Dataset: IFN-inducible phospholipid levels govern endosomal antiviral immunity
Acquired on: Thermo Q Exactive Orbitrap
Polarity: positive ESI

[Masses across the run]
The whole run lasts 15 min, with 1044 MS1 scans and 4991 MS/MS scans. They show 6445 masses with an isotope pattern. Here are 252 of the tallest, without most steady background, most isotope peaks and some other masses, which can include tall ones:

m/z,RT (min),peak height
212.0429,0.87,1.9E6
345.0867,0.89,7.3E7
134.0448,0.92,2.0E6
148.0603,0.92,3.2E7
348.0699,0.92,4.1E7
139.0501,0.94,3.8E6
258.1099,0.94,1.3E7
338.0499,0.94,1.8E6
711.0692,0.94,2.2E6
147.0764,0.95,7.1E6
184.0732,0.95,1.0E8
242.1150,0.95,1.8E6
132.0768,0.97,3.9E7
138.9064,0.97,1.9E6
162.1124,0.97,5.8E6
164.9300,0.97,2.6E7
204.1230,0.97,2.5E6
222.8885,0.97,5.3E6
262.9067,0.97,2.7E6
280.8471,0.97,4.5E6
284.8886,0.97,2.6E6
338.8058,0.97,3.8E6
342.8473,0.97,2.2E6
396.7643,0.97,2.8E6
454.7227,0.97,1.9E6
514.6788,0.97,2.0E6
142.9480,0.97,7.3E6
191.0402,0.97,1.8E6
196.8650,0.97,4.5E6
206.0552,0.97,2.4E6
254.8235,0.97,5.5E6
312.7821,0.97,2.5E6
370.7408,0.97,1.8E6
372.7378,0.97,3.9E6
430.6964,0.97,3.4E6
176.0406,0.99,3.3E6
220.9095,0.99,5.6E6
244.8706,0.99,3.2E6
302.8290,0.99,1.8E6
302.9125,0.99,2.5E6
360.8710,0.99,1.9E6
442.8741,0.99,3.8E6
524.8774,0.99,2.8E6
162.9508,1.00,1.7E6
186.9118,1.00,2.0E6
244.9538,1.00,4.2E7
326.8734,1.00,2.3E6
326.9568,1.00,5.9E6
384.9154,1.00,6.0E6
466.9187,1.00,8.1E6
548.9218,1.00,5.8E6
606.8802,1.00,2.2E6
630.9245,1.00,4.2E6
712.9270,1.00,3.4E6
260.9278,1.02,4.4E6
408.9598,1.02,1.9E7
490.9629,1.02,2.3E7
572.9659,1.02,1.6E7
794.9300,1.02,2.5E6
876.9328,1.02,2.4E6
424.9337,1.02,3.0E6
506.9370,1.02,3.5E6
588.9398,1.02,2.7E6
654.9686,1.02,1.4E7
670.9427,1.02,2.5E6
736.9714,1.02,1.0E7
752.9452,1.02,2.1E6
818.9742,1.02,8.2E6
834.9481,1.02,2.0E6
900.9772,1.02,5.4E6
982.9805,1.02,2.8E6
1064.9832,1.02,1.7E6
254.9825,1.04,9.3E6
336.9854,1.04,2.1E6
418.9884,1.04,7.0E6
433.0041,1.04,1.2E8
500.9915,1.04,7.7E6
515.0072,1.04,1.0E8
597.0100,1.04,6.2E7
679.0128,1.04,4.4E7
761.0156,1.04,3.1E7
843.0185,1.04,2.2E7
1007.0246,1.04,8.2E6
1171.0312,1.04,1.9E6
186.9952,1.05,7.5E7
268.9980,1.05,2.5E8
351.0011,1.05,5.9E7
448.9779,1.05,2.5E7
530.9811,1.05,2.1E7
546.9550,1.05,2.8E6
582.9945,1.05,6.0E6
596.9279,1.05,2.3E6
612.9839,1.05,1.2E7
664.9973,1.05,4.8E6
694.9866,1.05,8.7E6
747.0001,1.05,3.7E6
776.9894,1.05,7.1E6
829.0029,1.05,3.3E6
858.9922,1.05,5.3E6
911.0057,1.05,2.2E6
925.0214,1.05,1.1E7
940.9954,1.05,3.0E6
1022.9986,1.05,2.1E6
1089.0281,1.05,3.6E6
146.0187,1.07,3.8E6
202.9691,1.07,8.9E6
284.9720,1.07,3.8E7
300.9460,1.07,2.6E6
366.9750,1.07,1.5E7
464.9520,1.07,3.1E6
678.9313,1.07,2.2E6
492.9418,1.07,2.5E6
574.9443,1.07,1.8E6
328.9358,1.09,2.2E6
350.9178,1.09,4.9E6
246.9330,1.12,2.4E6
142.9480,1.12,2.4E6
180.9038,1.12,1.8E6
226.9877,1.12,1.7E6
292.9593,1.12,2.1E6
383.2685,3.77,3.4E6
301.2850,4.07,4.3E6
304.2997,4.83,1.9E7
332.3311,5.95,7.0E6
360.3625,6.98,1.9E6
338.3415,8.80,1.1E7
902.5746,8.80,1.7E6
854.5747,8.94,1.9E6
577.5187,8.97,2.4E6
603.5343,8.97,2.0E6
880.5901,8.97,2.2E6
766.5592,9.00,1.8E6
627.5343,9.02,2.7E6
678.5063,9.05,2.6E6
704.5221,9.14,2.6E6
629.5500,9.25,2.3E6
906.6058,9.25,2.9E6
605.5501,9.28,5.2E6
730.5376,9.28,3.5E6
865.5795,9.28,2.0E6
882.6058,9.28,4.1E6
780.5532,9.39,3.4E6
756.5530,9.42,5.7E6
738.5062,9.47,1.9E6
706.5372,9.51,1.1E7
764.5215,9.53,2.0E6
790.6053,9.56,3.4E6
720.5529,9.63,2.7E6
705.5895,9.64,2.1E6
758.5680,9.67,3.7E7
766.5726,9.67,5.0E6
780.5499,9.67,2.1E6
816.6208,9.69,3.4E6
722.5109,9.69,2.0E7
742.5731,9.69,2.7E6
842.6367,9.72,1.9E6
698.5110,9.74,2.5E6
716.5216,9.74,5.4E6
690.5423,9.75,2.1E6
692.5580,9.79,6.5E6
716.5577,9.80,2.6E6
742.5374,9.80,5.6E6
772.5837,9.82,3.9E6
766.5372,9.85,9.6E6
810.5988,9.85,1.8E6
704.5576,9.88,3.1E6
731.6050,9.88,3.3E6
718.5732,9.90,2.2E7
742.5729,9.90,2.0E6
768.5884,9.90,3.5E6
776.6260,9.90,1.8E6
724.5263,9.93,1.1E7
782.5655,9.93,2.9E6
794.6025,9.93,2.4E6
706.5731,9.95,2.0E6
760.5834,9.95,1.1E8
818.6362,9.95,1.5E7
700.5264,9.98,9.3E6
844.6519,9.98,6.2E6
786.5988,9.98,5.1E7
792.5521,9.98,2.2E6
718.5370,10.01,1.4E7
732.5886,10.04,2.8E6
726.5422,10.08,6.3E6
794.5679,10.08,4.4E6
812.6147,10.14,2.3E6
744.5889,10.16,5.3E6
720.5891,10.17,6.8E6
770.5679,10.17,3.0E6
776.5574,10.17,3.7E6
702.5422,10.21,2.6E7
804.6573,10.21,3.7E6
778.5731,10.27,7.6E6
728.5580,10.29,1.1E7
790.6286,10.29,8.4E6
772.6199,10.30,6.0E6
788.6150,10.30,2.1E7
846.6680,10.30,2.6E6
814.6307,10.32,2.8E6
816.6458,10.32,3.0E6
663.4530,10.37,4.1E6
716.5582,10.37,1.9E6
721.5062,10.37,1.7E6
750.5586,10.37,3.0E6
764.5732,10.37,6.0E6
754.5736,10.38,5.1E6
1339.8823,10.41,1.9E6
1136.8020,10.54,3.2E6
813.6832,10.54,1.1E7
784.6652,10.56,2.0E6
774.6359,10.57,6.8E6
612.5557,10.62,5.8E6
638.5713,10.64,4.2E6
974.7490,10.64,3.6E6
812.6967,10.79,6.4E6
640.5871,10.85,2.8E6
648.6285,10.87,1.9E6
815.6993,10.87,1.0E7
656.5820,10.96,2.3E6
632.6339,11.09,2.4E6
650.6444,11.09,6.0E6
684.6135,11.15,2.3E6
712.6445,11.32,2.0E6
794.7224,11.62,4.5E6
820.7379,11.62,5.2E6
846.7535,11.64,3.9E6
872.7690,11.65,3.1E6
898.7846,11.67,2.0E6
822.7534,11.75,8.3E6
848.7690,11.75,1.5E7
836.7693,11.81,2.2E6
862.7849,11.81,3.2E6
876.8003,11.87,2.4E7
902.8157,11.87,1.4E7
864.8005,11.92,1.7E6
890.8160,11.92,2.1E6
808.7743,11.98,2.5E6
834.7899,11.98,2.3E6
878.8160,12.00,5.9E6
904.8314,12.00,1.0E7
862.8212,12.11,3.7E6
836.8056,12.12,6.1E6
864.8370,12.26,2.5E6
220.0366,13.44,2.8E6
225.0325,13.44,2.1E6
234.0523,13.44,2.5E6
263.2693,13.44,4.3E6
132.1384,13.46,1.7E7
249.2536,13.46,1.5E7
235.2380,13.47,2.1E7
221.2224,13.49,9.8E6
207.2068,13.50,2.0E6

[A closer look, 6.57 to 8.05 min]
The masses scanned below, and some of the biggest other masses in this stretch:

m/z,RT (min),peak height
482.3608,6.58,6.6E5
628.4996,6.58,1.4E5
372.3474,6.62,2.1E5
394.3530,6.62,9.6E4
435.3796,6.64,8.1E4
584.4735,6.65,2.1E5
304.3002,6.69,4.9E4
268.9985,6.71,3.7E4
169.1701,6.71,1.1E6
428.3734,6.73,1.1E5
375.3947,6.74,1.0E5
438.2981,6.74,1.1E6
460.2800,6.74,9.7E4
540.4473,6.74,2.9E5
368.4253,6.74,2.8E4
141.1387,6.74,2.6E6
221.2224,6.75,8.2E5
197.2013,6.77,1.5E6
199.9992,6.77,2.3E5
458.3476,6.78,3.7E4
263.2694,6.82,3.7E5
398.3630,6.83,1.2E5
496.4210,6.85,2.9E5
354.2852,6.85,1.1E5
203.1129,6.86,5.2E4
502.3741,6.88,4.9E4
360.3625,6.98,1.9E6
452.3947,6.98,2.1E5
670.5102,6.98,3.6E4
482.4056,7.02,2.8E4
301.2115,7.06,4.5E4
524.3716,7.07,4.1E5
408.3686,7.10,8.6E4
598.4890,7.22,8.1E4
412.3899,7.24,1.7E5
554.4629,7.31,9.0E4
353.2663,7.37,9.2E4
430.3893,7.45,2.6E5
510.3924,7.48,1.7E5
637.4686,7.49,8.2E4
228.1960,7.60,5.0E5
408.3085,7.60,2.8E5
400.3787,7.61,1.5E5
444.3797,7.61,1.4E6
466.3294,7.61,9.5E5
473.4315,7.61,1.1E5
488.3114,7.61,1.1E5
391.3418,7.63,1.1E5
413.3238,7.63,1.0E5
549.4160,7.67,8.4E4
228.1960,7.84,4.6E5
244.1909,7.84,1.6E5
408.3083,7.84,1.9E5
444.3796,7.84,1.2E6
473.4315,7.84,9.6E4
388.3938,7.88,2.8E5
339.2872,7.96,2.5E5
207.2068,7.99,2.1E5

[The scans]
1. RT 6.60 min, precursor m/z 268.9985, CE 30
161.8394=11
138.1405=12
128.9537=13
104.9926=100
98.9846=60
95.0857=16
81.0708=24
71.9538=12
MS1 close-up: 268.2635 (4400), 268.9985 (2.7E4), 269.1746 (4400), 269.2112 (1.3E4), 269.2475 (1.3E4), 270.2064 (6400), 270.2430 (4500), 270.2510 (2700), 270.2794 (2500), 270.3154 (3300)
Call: Probably not a sample metabolite as such: salt cluster ion, C6H9O6Na4+. The spectrum may be mixed.

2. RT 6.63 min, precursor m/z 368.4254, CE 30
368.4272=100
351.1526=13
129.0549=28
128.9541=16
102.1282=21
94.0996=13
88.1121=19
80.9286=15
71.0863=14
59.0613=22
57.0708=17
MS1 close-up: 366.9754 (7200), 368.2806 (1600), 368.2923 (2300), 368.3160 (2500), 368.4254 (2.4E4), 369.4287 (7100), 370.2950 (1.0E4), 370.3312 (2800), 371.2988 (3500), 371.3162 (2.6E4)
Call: Ion formula probably C25H54N+. A better scan would help confirm this.

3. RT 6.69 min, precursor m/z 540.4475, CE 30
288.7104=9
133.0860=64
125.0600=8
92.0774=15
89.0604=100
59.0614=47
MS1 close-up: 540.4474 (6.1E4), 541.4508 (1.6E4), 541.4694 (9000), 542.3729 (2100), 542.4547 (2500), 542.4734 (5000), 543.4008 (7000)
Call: C28H62NO8+; most likely C28H58O8 as [M+NH4]+. No structure assigned.
Fragment ions:
- 125.0600: C7H9O2+
Structure candidates for C28H58O8 [M+NH4]+, most likely first:
- CCCCCCCCCCCCCCOCCOCCOCCOCCOCCOCCOCCO (0.34)
- other (0.66)

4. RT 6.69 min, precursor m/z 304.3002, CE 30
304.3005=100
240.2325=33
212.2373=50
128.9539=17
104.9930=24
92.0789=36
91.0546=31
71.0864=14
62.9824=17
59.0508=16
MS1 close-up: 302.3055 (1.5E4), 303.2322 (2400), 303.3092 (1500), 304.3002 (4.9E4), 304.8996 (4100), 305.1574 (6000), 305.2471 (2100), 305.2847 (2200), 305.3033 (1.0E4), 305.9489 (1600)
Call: Tentatively Benzododecinium, CCCCCCCCCCCC[N+](C)(C)Cc1ccccc1 or a related isomer (C21H38N, [M]+).

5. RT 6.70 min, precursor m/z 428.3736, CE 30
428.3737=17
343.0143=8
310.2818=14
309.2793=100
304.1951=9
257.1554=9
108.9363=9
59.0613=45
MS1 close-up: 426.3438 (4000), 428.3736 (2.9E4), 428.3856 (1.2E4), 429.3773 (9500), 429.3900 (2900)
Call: Ion formula probably C25H50NO4+.
Fragment ions:
- 309.2793: C20H37O2+
- 428.3737: C25H50NO4+ precursor
Structure candidates for C25H50NO4 [M]+, most likely first:
- CCCCCCCCC=CCCCCCCCC(=O)OCC[N+](C)(CCO)CCO (0.14)
- CCCCCCCCC=CCCCCCCCC(=O)OCC[N+](C)(C)CC(O)CO (0.05)
- other (0.81)

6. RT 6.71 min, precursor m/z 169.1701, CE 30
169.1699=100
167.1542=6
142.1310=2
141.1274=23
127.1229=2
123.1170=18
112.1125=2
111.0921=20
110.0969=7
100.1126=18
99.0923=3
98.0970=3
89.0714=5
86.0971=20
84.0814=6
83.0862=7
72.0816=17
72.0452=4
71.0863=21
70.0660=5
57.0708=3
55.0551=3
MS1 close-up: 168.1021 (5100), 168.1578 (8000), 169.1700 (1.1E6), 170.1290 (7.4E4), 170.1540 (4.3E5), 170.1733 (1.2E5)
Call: Ion formula probably C10H21N2+.
Fragment ions:
- 55.0551: C4H7+
- 57.0708: C4H9+
- 70.0660: C4H8N+
- 71.0863: C5H11+
- 72.0816: C4H10N+
- 83.0862: C6H11+
- 84.0814: C5H10N+
- 86.0971: C5H12N+
- 98.0970: C6H12N+
- 99.0923: C5H11N2+
- 100.1126: C6H14N+
- 110.0969: C7H12N+
- 111.0921: C6H11N2+
- 112.1125: C7H14N+
- 123.1170: C9H15+
- 127.1229: C7H15N2+
- 169.1699: C10H21N2+ precursor

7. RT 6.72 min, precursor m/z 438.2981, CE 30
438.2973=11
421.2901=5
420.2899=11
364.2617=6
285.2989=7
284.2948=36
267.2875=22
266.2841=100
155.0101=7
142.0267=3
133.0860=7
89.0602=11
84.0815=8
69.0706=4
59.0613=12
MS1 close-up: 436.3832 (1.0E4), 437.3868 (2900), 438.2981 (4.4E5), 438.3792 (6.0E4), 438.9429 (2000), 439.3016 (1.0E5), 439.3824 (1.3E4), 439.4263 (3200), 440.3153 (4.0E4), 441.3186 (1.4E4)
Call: Composition C21H45NO6P+; not identified further.

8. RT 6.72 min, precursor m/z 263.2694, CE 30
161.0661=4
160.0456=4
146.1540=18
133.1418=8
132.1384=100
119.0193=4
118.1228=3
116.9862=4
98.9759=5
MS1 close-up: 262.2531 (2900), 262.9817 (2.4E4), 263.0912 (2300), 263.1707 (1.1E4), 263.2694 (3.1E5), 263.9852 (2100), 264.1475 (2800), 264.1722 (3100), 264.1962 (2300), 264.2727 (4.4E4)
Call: C14H35N2O2+; most likely C7H17NO as [2M+H]+. No structure assigned. Likely class: Organonitrogen compounds. This ion alone may not settle the call.
Fragment ions:
- 132.1384: C7H18NO+
- 146.1540: C8H20NO+

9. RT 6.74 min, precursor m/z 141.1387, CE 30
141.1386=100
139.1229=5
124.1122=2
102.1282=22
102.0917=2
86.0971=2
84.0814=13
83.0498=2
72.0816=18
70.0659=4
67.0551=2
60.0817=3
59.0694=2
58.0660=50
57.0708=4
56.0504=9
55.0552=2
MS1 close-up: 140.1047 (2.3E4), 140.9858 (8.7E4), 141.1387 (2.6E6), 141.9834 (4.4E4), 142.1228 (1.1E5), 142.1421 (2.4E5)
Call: C8H17N2+; most likely C8H16N2 as [M+H]+. No structure assigned.
Fragment ions:
- 56.0504: C3H6N+
- 57.0708: C4H9+
- 58.0660: C3H8N+
- 60.0817: C3H10N+
- 70.0659: C4H8N+
- 72.0816: C4H10N+
- 84.0814: C5H10N+
- 86.0971: C5H12N+
- 102.1282: C6H16N+
- 141.1386: C8H17N2+ precursor

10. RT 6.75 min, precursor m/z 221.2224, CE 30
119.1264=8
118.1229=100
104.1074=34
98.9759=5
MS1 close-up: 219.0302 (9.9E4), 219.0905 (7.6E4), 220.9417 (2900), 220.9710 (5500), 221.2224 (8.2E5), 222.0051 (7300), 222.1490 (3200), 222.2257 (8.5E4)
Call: Low-mass fragments fit 118.1229 C6H16NO+, 104.1074 C5H14NO+.

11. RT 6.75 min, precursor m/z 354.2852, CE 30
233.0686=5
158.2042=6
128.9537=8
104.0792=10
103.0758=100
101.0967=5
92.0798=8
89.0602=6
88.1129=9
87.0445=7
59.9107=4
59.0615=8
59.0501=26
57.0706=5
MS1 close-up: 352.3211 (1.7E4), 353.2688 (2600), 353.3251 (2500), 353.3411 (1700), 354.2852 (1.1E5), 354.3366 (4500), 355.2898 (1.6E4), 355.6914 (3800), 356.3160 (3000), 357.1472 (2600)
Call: C17H40NO6+; most likely C17H36O6 as [M+NH4]+. No structure assigned. A better scan would help confirm this.
Fragment ions:
- 57.0706: C4H9+
- 59.0501: C3H7O+
- 87.0445: C4H7O2+
- 89.0602: C4H9O2+
- 101.0967: C6H13O+
- 103.0758: C5H11O2+
Structure candidates for C17H36O6 [M+NH4]+, most likely first:
- CCCCOCCOCCOCOCCOCCOCCCC (0.38)
- other (0.62)

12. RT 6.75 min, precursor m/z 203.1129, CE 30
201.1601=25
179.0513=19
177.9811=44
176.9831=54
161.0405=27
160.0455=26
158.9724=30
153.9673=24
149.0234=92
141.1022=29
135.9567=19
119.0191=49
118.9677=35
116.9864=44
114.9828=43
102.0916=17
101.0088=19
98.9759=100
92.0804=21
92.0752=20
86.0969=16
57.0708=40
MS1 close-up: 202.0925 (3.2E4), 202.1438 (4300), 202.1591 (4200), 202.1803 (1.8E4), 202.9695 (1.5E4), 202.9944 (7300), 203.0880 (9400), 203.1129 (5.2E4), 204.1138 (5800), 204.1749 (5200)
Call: Low-mass fragments fit 102.0916 C5H12NO+. The spectrum may be mixed.

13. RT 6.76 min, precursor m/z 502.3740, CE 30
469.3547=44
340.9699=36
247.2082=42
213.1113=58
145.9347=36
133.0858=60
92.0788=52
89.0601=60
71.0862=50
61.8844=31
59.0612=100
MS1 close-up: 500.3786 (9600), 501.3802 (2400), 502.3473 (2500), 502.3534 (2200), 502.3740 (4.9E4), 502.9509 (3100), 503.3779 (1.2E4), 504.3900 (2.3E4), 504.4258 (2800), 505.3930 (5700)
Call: Ion formula probably C27H52NO7+. Much of the strong signal is not assigned to this ion.

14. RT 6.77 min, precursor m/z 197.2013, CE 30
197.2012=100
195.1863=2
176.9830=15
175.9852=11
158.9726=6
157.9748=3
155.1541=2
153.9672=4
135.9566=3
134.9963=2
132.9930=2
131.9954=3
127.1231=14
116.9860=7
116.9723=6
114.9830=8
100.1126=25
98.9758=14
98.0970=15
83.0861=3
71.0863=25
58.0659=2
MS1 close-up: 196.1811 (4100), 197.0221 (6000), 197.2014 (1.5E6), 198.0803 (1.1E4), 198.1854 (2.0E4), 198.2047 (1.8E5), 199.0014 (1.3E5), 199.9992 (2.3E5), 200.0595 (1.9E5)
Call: Ion formula probably C12H25N2+. The call may need more than this one scan.
Fragment ions:
- 58.0659: C3H8N+
- 71.0863: C5H11+
- 83.0861: C6H11+
- 98.0970: C6H12N+
- 100.1126: C6H14N+
- 127.1231: C7H15N2+
- 155.1541: C9H19N2+
- 197.2012: C12H25N2+ precursor

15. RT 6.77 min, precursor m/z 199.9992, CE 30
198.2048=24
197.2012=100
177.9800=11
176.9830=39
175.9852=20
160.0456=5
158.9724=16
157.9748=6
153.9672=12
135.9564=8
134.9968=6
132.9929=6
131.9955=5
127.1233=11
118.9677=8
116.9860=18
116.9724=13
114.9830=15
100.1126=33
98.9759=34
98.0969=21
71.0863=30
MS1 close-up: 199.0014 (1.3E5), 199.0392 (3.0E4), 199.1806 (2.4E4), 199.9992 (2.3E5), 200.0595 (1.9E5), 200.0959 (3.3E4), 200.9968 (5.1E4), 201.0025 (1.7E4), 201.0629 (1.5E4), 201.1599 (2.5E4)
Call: No annotation. The spectrum may be mixed.

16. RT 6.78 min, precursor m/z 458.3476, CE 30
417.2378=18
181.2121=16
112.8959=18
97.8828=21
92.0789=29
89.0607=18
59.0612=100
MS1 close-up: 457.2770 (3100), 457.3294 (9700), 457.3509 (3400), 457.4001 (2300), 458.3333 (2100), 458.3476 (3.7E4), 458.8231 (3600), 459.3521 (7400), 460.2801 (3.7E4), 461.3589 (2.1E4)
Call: Ion formula probably C25H48NO6+. A better scan would help confirm this. Much of the strong signal is not assigned to this ion.

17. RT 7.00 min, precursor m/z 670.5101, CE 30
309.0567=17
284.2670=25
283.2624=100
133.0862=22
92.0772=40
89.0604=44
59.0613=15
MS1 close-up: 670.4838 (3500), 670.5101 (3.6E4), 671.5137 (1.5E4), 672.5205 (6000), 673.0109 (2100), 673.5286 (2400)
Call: Ion formula probably C34H72NO11+. The call may need more than this one scan.

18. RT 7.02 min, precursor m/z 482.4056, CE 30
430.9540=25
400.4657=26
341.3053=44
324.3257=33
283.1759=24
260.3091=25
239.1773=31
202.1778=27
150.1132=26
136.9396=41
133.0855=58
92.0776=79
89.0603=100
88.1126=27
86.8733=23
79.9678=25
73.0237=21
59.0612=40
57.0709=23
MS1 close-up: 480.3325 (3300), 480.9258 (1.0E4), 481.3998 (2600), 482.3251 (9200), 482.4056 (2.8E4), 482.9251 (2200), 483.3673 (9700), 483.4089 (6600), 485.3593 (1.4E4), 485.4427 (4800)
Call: Ion formula probably C25H56NO7+. The call may need more than this one scan. Much of the strong signal is not assigned to this ion.

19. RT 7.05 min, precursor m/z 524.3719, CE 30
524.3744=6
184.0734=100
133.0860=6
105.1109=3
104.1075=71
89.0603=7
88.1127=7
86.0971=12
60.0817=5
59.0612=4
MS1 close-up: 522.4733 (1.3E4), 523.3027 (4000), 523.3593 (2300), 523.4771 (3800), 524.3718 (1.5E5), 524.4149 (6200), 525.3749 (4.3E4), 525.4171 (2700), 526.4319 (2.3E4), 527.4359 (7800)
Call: LPC 18:0, C26H54NO7P, [M+H]+; lysophosphatidylcholine by its class-specific fragments.
Fragment ions:
- 60.0817: C3H10N+
- 86.0971: C5H12N+
- 88.1127: C5H14N+
- 104.1075: C5H14NO+
- 184.0734: C5H15NO4P+
- 524.3744: C26H55NO7P+ precursor

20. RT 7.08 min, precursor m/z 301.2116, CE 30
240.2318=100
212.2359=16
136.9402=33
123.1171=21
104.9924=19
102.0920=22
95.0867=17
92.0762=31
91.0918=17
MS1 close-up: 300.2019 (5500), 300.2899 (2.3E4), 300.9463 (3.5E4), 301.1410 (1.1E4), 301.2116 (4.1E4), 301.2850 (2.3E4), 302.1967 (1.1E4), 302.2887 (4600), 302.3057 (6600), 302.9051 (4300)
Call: Low-mass fragments fit 123.1171 C9H15+, 102.0920 C5H12NO+. The spectrum may be mixed.

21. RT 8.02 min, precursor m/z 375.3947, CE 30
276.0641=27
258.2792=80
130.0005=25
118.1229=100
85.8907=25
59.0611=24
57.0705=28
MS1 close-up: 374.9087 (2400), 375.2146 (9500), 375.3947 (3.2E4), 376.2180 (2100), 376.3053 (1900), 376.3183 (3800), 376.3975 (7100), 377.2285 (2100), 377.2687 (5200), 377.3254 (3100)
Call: Low-mass fragments fit 118.1229 C6H16NO+, 59.0611 C2H7N2+, 57.0705 C4H9+.

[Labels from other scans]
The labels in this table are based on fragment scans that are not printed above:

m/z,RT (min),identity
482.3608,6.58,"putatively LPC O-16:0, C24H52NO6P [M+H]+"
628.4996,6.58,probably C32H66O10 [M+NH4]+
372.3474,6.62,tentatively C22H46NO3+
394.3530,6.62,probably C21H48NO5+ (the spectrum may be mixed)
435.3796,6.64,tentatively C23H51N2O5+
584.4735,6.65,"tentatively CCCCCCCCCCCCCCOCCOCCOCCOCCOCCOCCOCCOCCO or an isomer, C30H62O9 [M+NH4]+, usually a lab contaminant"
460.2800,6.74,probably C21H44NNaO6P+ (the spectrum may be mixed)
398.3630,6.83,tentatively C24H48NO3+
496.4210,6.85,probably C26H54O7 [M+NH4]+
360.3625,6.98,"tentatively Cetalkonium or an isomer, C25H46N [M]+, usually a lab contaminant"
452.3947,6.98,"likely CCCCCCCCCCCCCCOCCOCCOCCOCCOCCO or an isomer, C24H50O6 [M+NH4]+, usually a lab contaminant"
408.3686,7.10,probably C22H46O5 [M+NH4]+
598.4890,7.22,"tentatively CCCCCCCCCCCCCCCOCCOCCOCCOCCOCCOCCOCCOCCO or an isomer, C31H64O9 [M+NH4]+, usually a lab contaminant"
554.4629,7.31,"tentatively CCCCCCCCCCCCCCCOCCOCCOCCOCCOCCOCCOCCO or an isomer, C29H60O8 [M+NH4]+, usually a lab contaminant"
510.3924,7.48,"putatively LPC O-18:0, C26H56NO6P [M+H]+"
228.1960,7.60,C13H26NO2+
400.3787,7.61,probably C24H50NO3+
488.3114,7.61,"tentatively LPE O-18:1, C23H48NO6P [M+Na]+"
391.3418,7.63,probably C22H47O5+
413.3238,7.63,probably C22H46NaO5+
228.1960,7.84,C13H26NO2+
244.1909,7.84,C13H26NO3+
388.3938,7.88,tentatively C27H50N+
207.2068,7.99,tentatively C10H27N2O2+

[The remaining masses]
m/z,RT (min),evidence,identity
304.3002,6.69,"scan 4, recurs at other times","tentatively Benzododecinium or an isomer, C21H38N [M]+, usually a lab contaminant (perhaps background, or a peak's tail)"
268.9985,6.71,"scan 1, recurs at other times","probably a salt cluster ion (perhaps background, or a peak's tail)"
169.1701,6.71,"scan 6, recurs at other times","tentatively C10H21N2+ (perhaps background, or a peak's tail)"
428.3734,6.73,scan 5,tentatively C25H50NO4+
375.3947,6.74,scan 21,no label
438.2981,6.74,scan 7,probably C21H45NO6P+
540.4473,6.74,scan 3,probably C28H58O8 [M+NH4]+
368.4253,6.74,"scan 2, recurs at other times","tentatively C25H54N+ (perhaps background, or a peak's tail)"
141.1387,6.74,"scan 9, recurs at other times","probably C8H16N2 [M+H]+ (perhaps background, or a peak's tail)"
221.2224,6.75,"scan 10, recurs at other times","no label (perhaps background, or a peak's tail)"
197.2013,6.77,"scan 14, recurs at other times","tentatively C12H25N2+ (perhaps background, or a peak's tail)"
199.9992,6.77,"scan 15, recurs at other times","no label (perhaps background, or a peak's tail)"
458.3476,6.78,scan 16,tentatively C25H48NO6+ (the spectrum may be mixed)
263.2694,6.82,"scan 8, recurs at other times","probably C7H17NO [2M+H]+ (perhaps background, or a peak's tail)"
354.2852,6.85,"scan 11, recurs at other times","probably C17H36O6 [M+NH4]+ (perhaps background, or a peak's tail)"
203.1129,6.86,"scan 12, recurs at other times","no label (perhaps background, or a peak's tail)"
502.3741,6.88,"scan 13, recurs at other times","tentatively C27H52NO7+ (the spectrum may be mixed) (perhaps background, or a peak's tail)"
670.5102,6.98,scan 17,tentatively C34H72NO11+
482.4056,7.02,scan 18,tentatively C25H56NO7+ (the spectrum may be mixed)
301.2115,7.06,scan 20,no label
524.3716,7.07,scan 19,"LPC 18:0, C26H54NO7P [M+H]+"
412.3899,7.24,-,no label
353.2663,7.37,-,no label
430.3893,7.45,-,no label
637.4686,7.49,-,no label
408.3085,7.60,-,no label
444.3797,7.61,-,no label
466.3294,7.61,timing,probably [M+H]+ of the molecule that gives 488.3114 (tentatively LPE O-18:1)
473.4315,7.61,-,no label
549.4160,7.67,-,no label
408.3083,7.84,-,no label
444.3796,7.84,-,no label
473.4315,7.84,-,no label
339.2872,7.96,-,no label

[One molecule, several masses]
- At 7.61 min, 2 masses probably come from one molecule, tentatively LPE O-18:1 (C23H48NO6P): 488.3114 [M+Na]+ and 466.3294 [M+H]+.